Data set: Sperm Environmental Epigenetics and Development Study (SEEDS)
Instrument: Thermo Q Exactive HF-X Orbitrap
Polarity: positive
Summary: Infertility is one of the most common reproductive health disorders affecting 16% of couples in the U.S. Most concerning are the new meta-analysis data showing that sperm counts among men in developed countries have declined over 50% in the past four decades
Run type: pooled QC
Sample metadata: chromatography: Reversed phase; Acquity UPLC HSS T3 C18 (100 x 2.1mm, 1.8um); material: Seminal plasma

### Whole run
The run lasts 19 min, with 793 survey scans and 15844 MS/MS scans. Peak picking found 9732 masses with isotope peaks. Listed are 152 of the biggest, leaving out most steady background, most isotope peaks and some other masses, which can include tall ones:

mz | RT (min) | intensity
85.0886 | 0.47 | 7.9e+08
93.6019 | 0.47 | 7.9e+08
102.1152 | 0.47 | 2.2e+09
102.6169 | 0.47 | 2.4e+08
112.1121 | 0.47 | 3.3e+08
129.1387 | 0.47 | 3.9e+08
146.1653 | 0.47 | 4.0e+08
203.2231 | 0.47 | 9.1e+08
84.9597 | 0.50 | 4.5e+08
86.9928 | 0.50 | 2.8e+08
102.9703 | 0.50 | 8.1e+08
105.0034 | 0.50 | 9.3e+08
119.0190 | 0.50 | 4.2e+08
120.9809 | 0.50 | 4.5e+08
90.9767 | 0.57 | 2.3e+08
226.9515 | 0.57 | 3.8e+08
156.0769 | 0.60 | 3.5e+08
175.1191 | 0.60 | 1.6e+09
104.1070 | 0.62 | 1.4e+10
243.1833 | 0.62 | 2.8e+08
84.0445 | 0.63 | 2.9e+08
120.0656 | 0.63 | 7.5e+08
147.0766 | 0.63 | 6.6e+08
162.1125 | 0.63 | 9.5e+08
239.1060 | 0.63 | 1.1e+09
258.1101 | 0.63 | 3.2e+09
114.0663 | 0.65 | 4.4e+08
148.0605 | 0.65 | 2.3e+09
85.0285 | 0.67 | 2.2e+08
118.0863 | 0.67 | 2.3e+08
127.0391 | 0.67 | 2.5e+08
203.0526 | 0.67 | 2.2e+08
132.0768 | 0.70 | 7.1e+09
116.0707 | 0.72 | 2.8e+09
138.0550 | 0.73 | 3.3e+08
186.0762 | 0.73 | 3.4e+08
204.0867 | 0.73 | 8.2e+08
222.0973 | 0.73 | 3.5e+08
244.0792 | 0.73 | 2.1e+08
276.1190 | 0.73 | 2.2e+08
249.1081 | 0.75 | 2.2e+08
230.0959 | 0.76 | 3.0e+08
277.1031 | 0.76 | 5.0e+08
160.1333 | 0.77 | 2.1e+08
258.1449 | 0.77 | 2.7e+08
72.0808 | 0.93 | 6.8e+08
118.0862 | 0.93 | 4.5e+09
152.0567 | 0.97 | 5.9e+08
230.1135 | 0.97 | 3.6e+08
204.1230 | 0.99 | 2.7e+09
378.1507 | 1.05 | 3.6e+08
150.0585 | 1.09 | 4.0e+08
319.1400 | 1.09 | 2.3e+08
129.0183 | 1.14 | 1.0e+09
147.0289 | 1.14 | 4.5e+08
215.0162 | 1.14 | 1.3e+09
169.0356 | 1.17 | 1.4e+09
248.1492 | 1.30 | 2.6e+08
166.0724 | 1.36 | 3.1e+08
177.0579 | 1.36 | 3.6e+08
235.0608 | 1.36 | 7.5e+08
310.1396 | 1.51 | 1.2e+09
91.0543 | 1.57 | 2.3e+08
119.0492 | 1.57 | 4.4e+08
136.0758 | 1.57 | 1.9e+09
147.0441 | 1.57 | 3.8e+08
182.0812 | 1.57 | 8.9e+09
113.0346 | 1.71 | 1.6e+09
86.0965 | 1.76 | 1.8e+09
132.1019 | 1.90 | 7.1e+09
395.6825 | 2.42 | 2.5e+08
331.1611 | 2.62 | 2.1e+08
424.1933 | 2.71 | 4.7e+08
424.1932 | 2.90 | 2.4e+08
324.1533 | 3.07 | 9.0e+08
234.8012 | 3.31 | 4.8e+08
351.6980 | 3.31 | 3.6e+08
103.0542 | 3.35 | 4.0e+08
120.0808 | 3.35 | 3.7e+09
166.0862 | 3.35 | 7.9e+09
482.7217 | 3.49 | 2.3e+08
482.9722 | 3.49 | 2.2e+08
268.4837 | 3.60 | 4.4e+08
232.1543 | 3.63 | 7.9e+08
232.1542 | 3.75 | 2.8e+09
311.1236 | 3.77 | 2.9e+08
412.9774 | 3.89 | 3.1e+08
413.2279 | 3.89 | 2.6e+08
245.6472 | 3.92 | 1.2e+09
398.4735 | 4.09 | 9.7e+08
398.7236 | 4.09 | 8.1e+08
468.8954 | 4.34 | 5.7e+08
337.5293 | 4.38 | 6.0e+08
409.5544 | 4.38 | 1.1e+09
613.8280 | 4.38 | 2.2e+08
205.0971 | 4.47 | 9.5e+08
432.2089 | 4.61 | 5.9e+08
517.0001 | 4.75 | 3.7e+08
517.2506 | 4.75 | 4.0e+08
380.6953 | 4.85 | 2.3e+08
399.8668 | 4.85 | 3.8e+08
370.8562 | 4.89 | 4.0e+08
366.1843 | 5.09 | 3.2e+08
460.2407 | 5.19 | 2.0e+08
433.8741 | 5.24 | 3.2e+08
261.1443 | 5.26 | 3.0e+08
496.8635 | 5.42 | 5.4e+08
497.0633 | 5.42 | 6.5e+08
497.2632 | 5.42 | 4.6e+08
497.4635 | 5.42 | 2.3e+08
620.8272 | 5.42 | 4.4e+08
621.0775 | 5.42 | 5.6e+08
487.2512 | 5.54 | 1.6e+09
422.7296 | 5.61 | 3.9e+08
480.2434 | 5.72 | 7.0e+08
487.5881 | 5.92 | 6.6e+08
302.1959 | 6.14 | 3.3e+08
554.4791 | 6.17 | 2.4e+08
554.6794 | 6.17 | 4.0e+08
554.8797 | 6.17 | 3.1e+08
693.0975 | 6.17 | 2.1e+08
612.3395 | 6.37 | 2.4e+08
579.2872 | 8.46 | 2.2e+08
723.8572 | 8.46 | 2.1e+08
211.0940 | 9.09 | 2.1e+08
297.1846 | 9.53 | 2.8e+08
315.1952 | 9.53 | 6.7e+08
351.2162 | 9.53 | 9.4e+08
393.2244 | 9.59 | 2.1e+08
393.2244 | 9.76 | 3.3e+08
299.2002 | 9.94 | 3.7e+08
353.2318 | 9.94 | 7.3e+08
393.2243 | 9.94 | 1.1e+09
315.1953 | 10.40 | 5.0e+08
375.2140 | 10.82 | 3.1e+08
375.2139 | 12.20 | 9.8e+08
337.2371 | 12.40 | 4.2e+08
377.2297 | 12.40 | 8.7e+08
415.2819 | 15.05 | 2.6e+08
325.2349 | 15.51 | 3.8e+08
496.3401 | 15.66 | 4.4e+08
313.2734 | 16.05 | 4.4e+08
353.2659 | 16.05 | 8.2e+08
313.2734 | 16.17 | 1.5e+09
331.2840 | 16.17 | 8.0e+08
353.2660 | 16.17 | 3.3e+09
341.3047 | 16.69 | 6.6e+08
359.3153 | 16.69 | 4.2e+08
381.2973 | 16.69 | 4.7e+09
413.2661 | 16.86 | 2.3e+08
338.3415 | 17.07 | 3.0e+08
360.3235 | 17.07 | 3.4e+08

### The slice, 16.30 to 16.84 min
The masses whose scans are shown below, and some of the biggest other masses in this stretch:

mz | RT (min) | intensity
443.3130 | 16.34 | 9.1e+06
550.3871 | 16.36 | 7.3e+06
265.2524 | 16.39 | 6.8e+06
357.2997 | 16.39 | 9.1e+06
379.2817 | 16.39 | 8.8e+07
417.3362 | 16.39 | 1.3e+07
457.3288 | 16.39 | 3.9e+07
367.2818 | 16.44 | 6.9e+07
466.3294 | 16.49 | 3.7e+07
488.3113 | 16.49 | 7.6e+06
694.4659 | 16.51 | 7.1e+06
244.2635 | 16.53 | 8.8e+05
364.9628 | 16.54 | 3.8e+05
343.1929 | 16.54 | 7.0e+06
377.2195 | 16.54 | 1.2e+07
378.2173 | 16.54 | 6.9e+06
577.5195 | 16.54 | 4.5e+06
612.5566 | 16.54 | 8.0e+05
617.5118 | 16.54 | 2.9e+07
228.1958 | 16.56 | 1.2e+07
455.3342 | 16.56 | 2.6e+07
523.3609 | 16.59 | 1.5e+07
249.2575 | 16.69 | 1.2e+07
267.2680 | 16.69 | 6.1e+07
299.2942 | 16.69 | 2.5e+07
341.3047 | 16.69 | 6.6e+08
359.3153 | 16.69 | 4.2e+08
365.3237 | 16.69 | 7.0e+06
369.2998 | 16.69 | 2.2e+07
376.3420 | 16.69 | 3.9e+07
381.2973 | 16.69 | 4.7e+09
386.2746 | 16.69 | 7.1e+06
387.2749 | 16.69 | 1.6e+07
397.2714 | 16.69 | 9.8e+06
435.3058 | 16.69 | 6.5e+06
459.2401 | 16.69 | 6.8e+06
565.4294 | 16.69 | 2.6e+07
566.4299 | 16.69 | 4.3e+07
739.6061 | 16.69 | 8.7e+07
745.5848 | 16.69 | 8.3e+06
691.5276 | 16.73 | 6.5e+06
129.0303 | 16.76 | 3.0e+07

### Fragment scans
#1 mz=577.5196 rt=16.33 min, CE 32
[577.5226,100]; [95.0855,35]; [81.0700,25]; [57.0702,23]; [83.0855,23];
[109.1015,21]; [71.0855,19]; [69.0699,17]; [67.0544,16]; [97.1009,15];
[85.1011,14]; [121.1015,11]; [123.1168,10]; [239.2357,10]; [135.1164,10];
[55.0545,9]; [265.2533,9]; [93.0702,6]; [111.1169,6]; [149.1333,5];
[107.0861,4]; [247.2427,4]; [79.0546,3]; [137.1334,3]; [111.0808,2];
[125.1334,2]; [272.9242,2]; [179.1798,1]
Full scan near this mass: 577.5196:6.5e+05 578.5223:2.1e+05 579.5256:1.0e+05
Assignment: Ion formula probably C37H69O4+.
Peaks:
- 55.0545 C4H7+
- 57.0702 C4H9+
- 67.0544 C5H7+
- 69.0699 C5H9+
- 71.0855 C5H11+
- 79.0546 C6H7+
- 81.0700 C6H9+
- 83.0855 C6H11+
- 85.1011 C6H13+
- 93.0702 C7H9+
- 95.0855 C7H11+
- 97.1009 C7H13+
- 107.0861 C8H11+
- 109.1015 C8H13+
- 111.0808 C7H11O+
- 111.1169 C8H15+
- 121.1015 C9H13+
- 123.1168 C9H15+
- 125.1334 C9H17+
- 135.1164 C10H15+
- 137.1334 C10H17+
- 149.1333 C11H17+
- 179.1798 C13H23+
- 247.2427 C18H31+
- 265.2533 C18H33O+
- 577.5226 C37H69O4+ (precursor)

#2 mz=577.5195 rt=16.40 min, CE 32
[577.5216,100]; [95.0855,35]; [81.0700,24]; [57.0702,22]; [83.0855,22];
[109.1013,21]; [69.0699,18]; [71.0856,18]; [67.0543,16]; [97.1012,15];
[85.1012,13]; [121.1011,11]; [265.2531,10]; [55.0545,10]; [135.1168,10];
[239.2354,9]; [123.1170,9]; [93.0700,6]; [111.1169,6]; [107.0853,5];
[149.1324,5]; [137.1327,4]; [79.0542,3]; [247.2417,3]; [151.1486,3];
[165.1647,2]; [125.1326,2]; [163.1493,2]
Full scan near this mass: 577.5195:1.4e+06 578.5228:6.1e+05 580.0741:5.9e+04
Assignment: Ion formula probably C37H69O4+.
Peaks:
- 55.0545 C4H7+
- 57.0702 C4H9+
- 67.0543 C5H7+
- 69.0699 C5H9+
- 71.0856 C5H11+
- 79.0542 C6H7+
- 81.0700 C6H9+
- 83.0855 C6H11+
- 85.1012 C6H13+
- 93.0700 C7H9+
- 95.0855 C7H11+
- 97.1012 C7H13+
- 107.0853 C8H11+
- 109.1013 C8H13+
- 111.1169 C8H15+
- 121.1011 C9H13+
- 123.1170 C9H15+
- 125.1326 C9H17+
- 135.1168 C10H15+
- 137.1327 C10H17+
- 149.1324 C11H17+
- 151.1486 C11H19+
- 165.1647 C12H21+
- 247.2417 C18H31+
- 265.2531 C18H33O+
- 577.5216 C37H69O4+ (precursor)

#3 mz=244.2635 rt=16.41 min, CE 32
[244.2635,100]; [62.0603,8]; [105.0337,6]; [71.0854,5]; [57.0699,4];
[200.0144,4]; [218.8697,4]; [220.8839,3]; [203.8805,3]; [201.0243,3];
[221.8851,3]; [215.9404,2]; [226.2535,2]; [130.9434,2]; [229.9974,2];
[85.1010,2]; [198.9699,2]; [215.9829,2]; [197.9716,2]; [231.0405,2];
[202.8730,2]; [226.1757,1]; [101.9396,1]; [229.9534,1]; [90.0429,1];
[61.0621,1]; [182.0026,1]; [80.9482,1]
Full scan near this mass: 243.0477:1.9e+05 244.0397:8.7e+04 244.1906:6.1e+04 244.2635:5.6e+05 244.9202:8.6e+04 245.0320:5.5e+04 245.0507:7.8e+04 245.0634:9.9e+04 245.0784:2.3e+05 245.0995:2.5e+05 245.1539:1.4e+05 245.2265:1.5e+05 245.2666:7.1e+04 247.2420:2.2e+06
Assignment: Ion C15H34NO+, likely [M+H]+ of C15H33NO; structure open.

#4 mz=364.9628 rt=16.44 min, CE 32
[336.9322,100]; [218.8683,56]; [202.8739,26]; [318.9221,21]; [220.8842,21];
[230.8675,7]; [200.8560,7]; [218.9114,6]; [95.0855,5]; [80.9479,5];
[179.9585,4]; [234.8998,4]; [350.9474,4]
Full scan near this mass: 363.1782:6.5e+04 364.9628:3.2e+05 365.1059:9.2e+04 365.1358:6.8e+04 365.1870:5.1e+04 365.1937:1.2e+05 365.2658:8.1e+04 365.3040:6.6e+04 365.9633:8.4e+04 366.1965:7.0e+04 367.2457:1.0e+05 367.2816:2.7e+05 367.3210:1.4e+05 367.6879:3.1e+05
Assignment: Likely inorganic or metal-containing ion. The spectrum may be mixed.

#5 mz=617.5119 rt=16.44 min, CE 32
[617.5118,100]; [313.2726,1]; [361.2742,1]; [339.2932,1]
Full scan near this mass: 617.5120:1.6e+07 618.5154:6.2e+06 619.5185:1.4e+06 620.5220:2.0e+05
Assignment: The ion is C37H70NaO5+. This scan alone may not settle the call.

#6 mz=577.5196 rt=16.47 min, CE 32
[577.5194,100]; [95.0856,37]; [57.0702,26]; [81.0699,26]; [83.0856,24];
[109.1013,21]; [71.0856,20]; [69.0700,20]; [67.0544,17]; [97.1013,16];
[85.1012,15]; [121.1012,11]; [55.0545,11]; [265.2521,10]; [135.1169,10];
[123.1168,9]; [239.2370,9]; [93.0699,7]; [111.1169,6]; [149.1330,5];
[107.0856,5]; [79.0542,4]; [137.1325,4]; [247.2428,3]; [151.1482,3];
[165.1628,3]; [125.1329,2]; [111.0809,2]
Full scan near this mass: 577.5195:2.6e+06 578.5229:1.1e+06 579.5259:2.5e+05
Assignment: The ion is C37H69O4+. Likely class: Glycerolipids.
Peaks:
- 55.0545 C4H7+
- 57.0702 C4H9+
- 67.0544 C5H7+
- 69.0700 C5H9+
- 71.0856 C5H11+
- 79.0542 C6H7+
- 81.0699 C6H9+
- 83.0856 C6H11+
- 85.1012 C6H13+
- 93.0699 C7H9+
- 95.0856 C7H11+
- 97.1013 C7H13+
- 107.0856 C8H11+
- 109.1013 C8H13+
- 111.0809 C7H11O+
- 111.1169 C8H15+
- 121.1012 C9H13+
- 123.1168 C9H15+
- 125.1329 C9H17+
- 135.1169 C10H15+
- 137.1325 C10H17+
- 149.1330 C11H17+
- 151.1482 C11H19+
- 239.2370 C16H31O+
- 247.2428 C18H31+
- 265.2521 C18H33O+
- 577.5194 C37H69O4+ (precursor)

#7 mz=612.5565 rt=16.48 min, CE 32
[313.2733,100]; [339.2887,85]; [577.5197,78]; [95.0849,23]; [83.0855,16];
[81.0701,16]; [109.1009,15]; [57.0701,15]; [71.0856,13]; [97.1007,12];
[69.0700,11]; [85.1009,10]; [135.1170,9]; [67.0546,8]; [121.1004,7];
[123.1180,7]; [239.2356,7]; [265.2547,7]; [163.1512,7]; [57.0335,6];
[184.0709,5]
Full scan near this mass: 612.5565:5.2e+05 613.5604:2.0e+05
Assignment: [M+NH4]+ of DG 16:0_18:1, C37H70O5 (rule-based lipid annotation).
Peaks:
- 57.0335 C3H5O+
- 57.0701 C4H9+
- 67.0546 C5H7+
- 69.0700 C5H9+
- 71.0856 C5H11+
- 81.0701 C6H9+
- 83.0855 C6H11+
- 85.1009 C6H13+
- 95.0849 C7H11+
- 97.1007 C7H13+
- 109.1009 C8H13+
- 121.1004 C9H13+
- 135.1170 C10H15+
- 313.2733 C19H37O3+
- 339.2887 C21H39O3+
- 577.5197 C37H69O4+ (H2O + NH3 lost)

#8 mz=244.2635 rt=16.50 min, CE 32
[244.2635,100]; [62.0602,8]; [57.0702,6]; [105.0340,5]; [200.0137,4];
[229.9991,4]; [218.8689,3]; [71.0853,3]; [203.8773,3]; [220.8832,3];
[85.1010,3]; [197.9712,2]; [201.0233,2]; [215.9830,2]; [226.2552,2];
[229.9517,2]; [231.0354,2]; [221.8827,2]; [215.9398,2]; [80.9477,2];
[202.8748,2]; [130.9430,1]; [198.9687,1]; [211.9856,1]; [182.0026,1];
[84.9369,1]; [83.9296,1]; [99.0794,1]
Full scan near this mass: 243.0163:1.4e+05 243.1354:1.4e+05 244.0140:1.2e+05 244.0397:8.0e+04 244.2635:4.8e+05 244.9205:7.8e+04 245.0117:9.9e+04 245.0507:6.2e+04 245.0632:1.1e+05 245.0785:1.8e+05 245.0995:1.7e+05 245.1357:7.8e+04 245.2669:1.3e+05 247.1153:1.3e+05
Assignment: Ion C15H34NO+, likely [M+H]+ of C15H33NO; structure open.

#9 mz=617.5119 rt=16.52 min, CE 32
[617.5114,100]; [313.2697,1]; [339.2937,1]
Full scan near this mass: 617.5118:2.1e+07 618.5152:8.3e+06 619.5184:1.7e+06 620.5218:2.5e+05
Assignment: Elutes with scan 7, and the two masses fit one molecule, C37H70O5, as [M+NH4]+ there and [M+Na]+ here. So this ion is probably C37H70NaO5+.

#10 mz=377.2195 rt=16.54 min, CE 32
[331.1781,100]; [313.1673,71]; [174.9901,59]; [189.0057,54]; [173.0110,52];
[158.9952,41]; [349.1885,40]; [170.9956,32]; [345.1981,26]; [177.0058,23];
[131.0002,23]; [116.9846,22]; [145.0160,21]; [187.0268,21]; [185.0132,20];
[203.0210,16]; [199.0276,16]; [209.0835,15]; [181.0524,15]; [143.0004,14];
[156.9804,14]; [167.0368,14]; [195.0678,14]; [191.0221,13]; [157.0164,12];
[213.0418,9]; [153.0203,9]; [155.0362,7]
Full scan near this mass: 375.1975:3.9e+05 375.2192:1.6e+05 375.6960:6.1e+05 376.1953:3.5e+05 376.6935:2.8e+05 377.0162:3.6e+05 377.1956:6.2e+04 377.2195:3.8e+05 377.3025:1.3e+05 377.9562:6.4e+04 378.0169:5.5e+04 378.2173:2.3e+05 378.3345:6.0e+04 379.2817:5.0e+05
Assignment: Formula candidates: C17H34N2O5P+, score 0.27. Losses from the precursor: C2H4 to 349.1885, C2H6O to 331.1781. The spectrum may be mixed.

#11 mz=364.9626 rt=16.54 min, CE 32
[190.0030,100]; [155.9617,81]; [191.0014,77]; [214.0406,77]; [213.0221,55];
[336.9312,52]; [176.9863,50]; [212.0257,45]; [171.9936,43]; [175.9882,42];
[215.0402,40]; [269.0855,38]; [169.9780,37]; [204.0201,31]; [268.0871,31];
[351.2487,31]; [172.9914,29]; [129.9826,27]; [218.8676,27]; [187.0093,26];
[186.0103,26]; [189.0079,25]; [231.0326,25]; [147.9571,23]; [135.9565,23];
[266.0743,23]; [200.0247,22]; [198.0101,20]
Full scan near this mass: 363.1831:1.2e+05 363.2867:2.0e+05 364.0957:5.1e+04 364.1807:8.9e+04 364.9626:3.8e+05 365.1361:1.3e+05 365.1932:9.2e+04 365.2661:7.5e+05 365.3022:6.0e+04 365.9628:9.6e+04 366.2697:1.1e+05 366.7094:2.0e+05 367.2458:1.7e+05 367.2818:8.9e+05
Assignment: Likely inorganic or metal-containing ion. This scan alone may not settle the call. The spectrum may be mixed.

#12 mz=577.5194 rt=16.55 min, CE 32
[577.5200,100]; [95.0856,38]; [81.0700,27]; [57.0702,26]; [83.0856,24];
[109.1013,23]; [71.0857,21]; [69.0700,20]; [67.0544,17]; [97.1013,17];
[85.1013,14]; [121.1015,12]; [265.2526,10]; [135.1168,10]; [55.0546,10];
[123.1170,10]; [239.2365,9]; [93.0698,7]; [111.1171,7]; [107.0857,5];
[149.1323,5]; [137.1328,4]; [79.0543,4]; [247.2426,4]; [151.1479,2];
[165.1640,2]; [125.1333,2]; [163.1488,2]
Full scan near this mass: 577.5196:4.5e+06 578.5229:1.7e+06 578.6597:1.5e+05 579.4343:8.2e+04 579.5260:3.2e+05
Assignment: Appears at about the same time as scan 7, and together they fit one molecule, C37H70O5, as [M+NH4]+ there and [M+H-H2O]+ here. So this ion is probably C37H69O4+.
Peaks:
- 55.0546 C4H7+
- 57.0702 C4H9+
- 67.0544 C5H7+
- 69.0700 C5H9+
- 71.0857 C5H11+
- 79.0543 C6H7+
- 81.0700 C6H9+
- 83.0856 C6H11+
- 85.1013 C6H13+
- 93.0698 C7H9+
- 95.0856 C7H11+
- 97.1013 C7H13+
- 107.0857 C8H11+
- 109.1013 C8H13+
- 111.1171 C8H15+
- 121.1015 C9H13+
- 123.1170 C9H15+
- 125.1333 C9H17+
- 135.1168 C10H15+
- 137.1328 C10H17+
- 149.1323 C11H17+
- 151.1479 C11H19+
- 163.1488 C12H19+
- 165.1640 C12H21+
- 239.2365 C16H31O+
- 247.2426 C18H31+
- 265.2526 C18H33O+
- 577.5200 C37H69O4+ (precursor)

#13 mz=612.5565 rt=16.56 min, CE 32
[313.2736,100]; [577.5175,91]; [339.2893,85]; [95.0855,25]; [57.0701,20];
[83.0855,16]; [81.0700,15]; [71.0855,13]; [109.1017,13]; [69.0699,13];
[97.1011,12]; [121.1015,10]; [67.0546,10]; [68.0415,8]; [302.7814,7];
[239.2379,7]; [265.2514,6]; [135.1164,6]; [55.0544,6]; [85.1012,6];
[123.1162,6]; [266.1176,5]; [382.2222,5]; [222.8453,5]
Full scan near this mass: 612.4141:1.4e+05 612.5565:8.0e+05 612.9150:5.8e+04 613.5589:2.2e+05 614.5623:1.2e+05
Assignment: diacylglycerol; DG 16:0_18:1; C37H70O5; [M+NH4]+.
Peaks:
- 55.0544 C4H7+
- 57.0701 C4H9+
- 67.0546 C5H7+
- 69.0699 C5H9+
- 71.0855 C5H11+
- 81.0700 C6H9+
- 83.0855 C6H11+
- 85.1012 C6H13+
- 95.0855 C7H11+
- 97.1011 C7H13+
- 109.1017 C8H13+
- 121.1015 C9H13+
- 123.1162 C9H15+
- 135.1164 C10H15+
- 239.2379 C16H31O+
- 313.2736 C19H37O3+
- 339.2893 C21H39O3+
- 577.5175 C37H69O4+ (H2O + NH3 lost)

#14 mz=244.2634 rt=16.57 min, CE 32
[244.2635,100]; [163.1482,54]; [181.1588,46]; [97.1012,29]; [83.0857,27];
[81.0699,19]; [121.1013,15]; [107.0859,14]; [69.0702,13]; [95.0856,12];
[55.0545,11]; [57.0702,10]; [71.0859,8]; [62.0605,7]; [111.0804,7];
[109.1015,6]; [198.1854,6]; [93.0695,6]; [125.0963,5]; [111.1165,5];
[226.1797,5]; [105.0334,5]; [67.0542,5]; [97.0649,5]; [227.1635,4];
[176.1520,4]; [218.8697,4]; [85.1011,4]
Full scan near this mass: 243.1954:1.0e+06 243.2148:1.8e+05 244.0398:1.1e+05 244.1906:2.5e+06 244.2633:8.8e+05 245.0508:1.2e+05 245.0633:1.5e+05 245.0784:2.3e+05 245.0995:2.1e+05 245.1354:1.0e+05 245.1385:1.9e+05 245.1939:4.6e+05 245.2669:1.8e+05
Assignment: The ion is C15H34NO+. This scan alone may not settle the call. The spectrum may be mixed.

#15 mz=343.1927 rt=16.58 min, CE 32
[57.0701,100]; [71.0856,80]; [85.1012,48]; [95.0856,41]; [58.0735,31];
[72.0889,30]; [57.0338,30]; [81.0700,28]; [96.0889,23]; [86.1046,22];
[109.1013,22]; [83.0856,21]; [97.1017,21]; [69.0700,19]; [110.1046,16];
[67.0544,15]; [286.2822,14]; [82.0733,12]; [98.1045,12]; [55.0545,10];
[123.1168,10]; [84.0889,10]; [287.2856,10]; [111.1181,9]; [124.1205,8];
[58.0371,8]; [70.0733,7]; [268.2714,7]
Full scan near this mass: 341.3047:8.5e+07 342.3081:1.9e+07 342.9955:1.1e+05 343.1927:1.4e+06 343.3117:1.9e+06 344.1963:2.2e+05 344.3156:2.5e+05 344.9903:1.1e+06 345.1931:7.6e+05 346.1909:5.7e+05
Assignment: Formula candidates: C21H28ClN2+, score 0.11. Low-mass fragments fit 123.1168 C9H15+, 109.1013 C8H13+, 97.1017 C7H13+, 95.0856 C7H11+, 85.1012 C6H13+, 83.0856 C6H11+, 81.0700 C6H9+, 71.0856 C5H11+, 69.0700 C5H9+, 67.0544 C5H7+, 57.0701 C4H9+, 57.0338 C3H5O+, 55.0545 C4H7+. The spectrum may be mixed.

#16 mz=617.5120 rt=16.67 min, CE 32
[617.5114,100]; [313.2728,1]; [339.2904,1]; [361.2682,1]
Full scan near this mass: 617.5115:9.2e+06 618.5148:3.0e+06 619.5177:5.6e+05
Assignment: Elutes with scan 7, and the two masses fit one molecule, C37H70O5, as [M+NH4]+ there and [M+Na]+ here. That would make the ion C37H70NaO5+.
Peaks:
- 313.2728 C19H37O3+
- 339.2904 C21H39O3+
- 617.5114 C37H70NaO5+ (precursor)

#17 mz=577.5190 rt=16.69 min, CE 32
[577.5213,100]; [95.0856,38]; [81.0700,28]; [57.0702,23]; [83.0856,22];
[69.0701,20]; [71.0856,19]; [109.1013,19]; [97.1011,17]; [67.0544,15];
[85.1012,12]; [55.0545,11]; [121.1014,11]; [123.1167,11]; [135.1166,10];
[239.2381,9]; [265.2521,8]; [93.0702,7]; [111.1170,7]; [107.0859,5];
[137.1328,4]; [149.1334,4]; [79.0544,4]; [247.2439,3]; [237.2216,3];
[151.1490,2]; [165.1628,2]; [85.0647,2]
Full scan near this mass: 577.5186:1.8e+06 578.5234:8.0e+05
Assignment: This mass peaks at the same time as that of scan 7, and together they fit one molecule, C37H70O5, as [M+NH4]+ there and [M+H-H2O]+ here. The ion is then C37H69O4+.
Peaks:
- 55.0545 C4H7+
- 57.0702 C4H9+
- 67.0544 C5H7+
- 69.0701 C5H9+
- 71.0856 C5H11+
- 79.0544 C6H7+
- 81.0700 C6H9+
- 83.0856 C6H11+
- 85.0647 C5H9O+
- 85.1012 C6H13+
- 93.0702 C7H9+
- 95.0856 C7H11+
- 97.1011 C7H13+
- 107.0859 C8H11+
- 109.1013 C8H13+
- 111.1170 C8H15+
- 121.1014 C9H13+
- 123.1167 C9H15+
- 135.1166 C10H15+
- 137.1328 C10H17+
- 149.1334 C11H17+
- 151.1490 C11H19+
- 237.2216 C16H29O+
- 265.2521 C18H33O+
- 577.5213 C37H69O4+ (precursor)

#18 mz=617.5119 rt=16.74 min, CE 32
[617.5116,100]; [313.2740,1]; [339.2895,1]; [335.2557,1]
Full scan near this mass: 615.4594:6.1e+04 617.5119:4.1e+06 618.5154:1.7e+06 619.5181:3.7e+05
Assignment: This mass peaks at the same time as that of scan 7, and together they fit one molecule, C37H70O5, as [M+NH4]+ there and [M+Na]+ here. So this ion is probably C37H70NaO5+.
Peaks:
- 313.2740 C19H37O3+
- 335.2557 C19H36NaO3+
- 339.2895 C21H39O3+
- 617.5116 C37H70NaO5+ (precursor)

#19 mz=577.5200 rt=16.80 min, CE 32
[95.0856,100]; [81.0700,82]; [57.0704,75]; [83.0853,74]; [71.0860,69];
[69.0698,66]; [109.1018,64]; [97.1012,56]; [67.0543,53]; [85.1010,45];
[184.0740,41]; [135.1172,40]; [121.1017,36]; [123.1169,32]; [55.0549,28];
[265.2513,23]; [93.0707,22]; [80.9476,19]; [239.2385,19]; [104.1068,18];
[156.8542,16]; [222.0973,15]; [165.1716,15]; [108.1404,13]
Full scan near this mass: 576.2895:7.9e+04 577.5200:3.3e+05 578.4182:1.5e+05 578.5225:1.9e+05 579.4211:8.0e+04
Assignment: This mass peaks at the same time as that of scan 7, and together they fit one molecule, C37H70O5, as [M+NH4]+ there and [M+H-H2O]+ here. The ion is then C37H69O4+.
Peaks:
- 55.0549 C4H7+
- 57.0704 C4H9+
- 67.0543 C5H7+
- 69.0698 C5H9+
- 71.0860 C5H11+
- 81.0700 C6H9+
- 83.0853 C6H11+
- 85.1010 C6H13+
- 93.0707 C7H9+
- 95.0856 C7H11+
- 97.1012 C7H13+
- 109.1018 C8H13+
- 121.1017 C9H13+
- 123.1169 C9H15+
- 135.1172 C10H15+

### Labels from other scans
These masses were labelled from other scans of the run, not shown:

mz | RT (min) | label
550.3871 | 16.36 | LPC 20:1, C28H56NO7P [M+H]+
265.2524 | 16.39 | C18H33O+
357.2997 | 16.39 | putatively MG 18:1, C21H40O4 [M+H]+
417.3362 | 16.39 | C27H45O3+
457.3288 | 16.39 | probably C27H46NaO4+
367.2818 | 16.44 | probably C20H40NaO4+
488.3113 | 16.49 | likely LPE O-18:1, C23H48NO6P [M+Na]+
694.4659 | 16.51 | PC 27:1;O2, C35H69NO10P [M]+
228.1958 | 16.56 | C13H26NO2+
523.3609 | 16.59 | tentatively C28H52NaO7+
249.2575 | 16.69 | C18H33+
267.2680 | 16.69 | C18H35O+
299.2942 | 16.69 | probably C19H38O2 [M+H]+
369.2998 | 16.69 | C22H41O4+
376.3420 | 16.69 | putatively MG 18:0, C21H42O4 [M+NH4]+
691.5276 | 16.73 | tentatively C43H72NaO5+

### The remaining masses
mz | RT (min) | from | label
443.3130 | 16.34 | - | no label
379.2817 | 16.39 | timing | probably [M+Na]+ of the molecule that gives 357.2997 (putatively MG 18:1)
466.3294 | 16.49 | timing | probably [M+H]+ of the molecule that gives 488.3113 (likely LPE O-18:1)
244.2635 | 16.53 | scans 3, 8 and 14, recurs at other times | probably C15H33NO [M+H]+ (perhaps background, or a peak's tail)
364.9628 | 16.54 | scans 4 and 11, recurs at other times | probably an inorganic or metal-containing ion (perhaps background, or a peak's tail)
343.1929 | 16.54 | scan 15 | no label
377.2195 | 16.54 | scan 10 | no label
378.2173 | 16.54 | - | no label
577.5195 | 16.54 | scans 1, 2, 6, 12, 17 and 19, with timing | probably [M+H-H2O]+ of the molecule that gives 612.5566 (DG 16:0_18:1)
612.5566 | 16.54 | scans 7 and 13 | DG 16:0_18:1, C37H70O5 [M+NH4]+
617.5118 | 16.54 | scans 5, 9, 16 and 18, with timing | probably [M+Na]+ of the molecule that gives 612.5566 (DG 16:0_18:1)
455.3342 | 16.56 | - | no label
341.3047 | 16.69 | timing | probably [M+H-H2O]+ of the molecule that gives 376.3420 (putatively MG 18:0)
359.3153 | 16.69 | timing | probably [M+H]+ of the molecule that gives 376.3420 (putatively MG 18:0)
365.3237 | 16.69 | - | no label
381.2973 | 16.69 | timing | probably [M+Na]+ of the molecule that gives 376.3420 (putatively MG 18:0)
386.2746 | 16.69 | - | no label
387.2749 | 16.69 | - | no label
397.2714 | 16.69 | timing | probably [M+K]+ of the molecule that gives 376.3420 (putatively MG 18:0)
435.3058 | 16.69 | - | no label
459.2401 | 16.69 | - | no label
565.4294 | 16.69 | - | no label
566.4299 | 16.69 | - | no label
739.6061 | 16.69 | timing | probably [2M+Na]+ of the molecule that gives 376.3420 (putatively MG 18:0)
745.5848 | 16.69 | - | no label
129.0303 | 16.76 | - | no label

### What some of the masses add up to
- At 16.39 min, 2 masses probably come from one molecule, putatively MG 18:1 (C21H40O4): 357.2997 [M+H]+ and 379.2817 [M+Na]+.
- At 16.49 min, 2 masses probably come from one molecule, likely LPE O-18:1 (C23H48NO6P): 488.3113 [M+Na]+ and 466.3294 [M+H]+.
- At 16.54 min, 3 masses probably come from one molecule, DG 16:0_18:1 (C37H70O5): 612.5566 [M+NH4]+, 617.5118 [M+Na]+ and 577.5195 [M+H-H2O]+.
- At 16.69 min, 6 masses probably come from one molecule, putatively MG 18:0 (C21H42O4): 376.3420 [M+NH4]+, 359.3153 [M+H]+, 381.2973 [M+Na]+, 397.2714 [M+K]+, 341.3047 [M+H-H2O]+ and 739.6061 [2M+Na]+.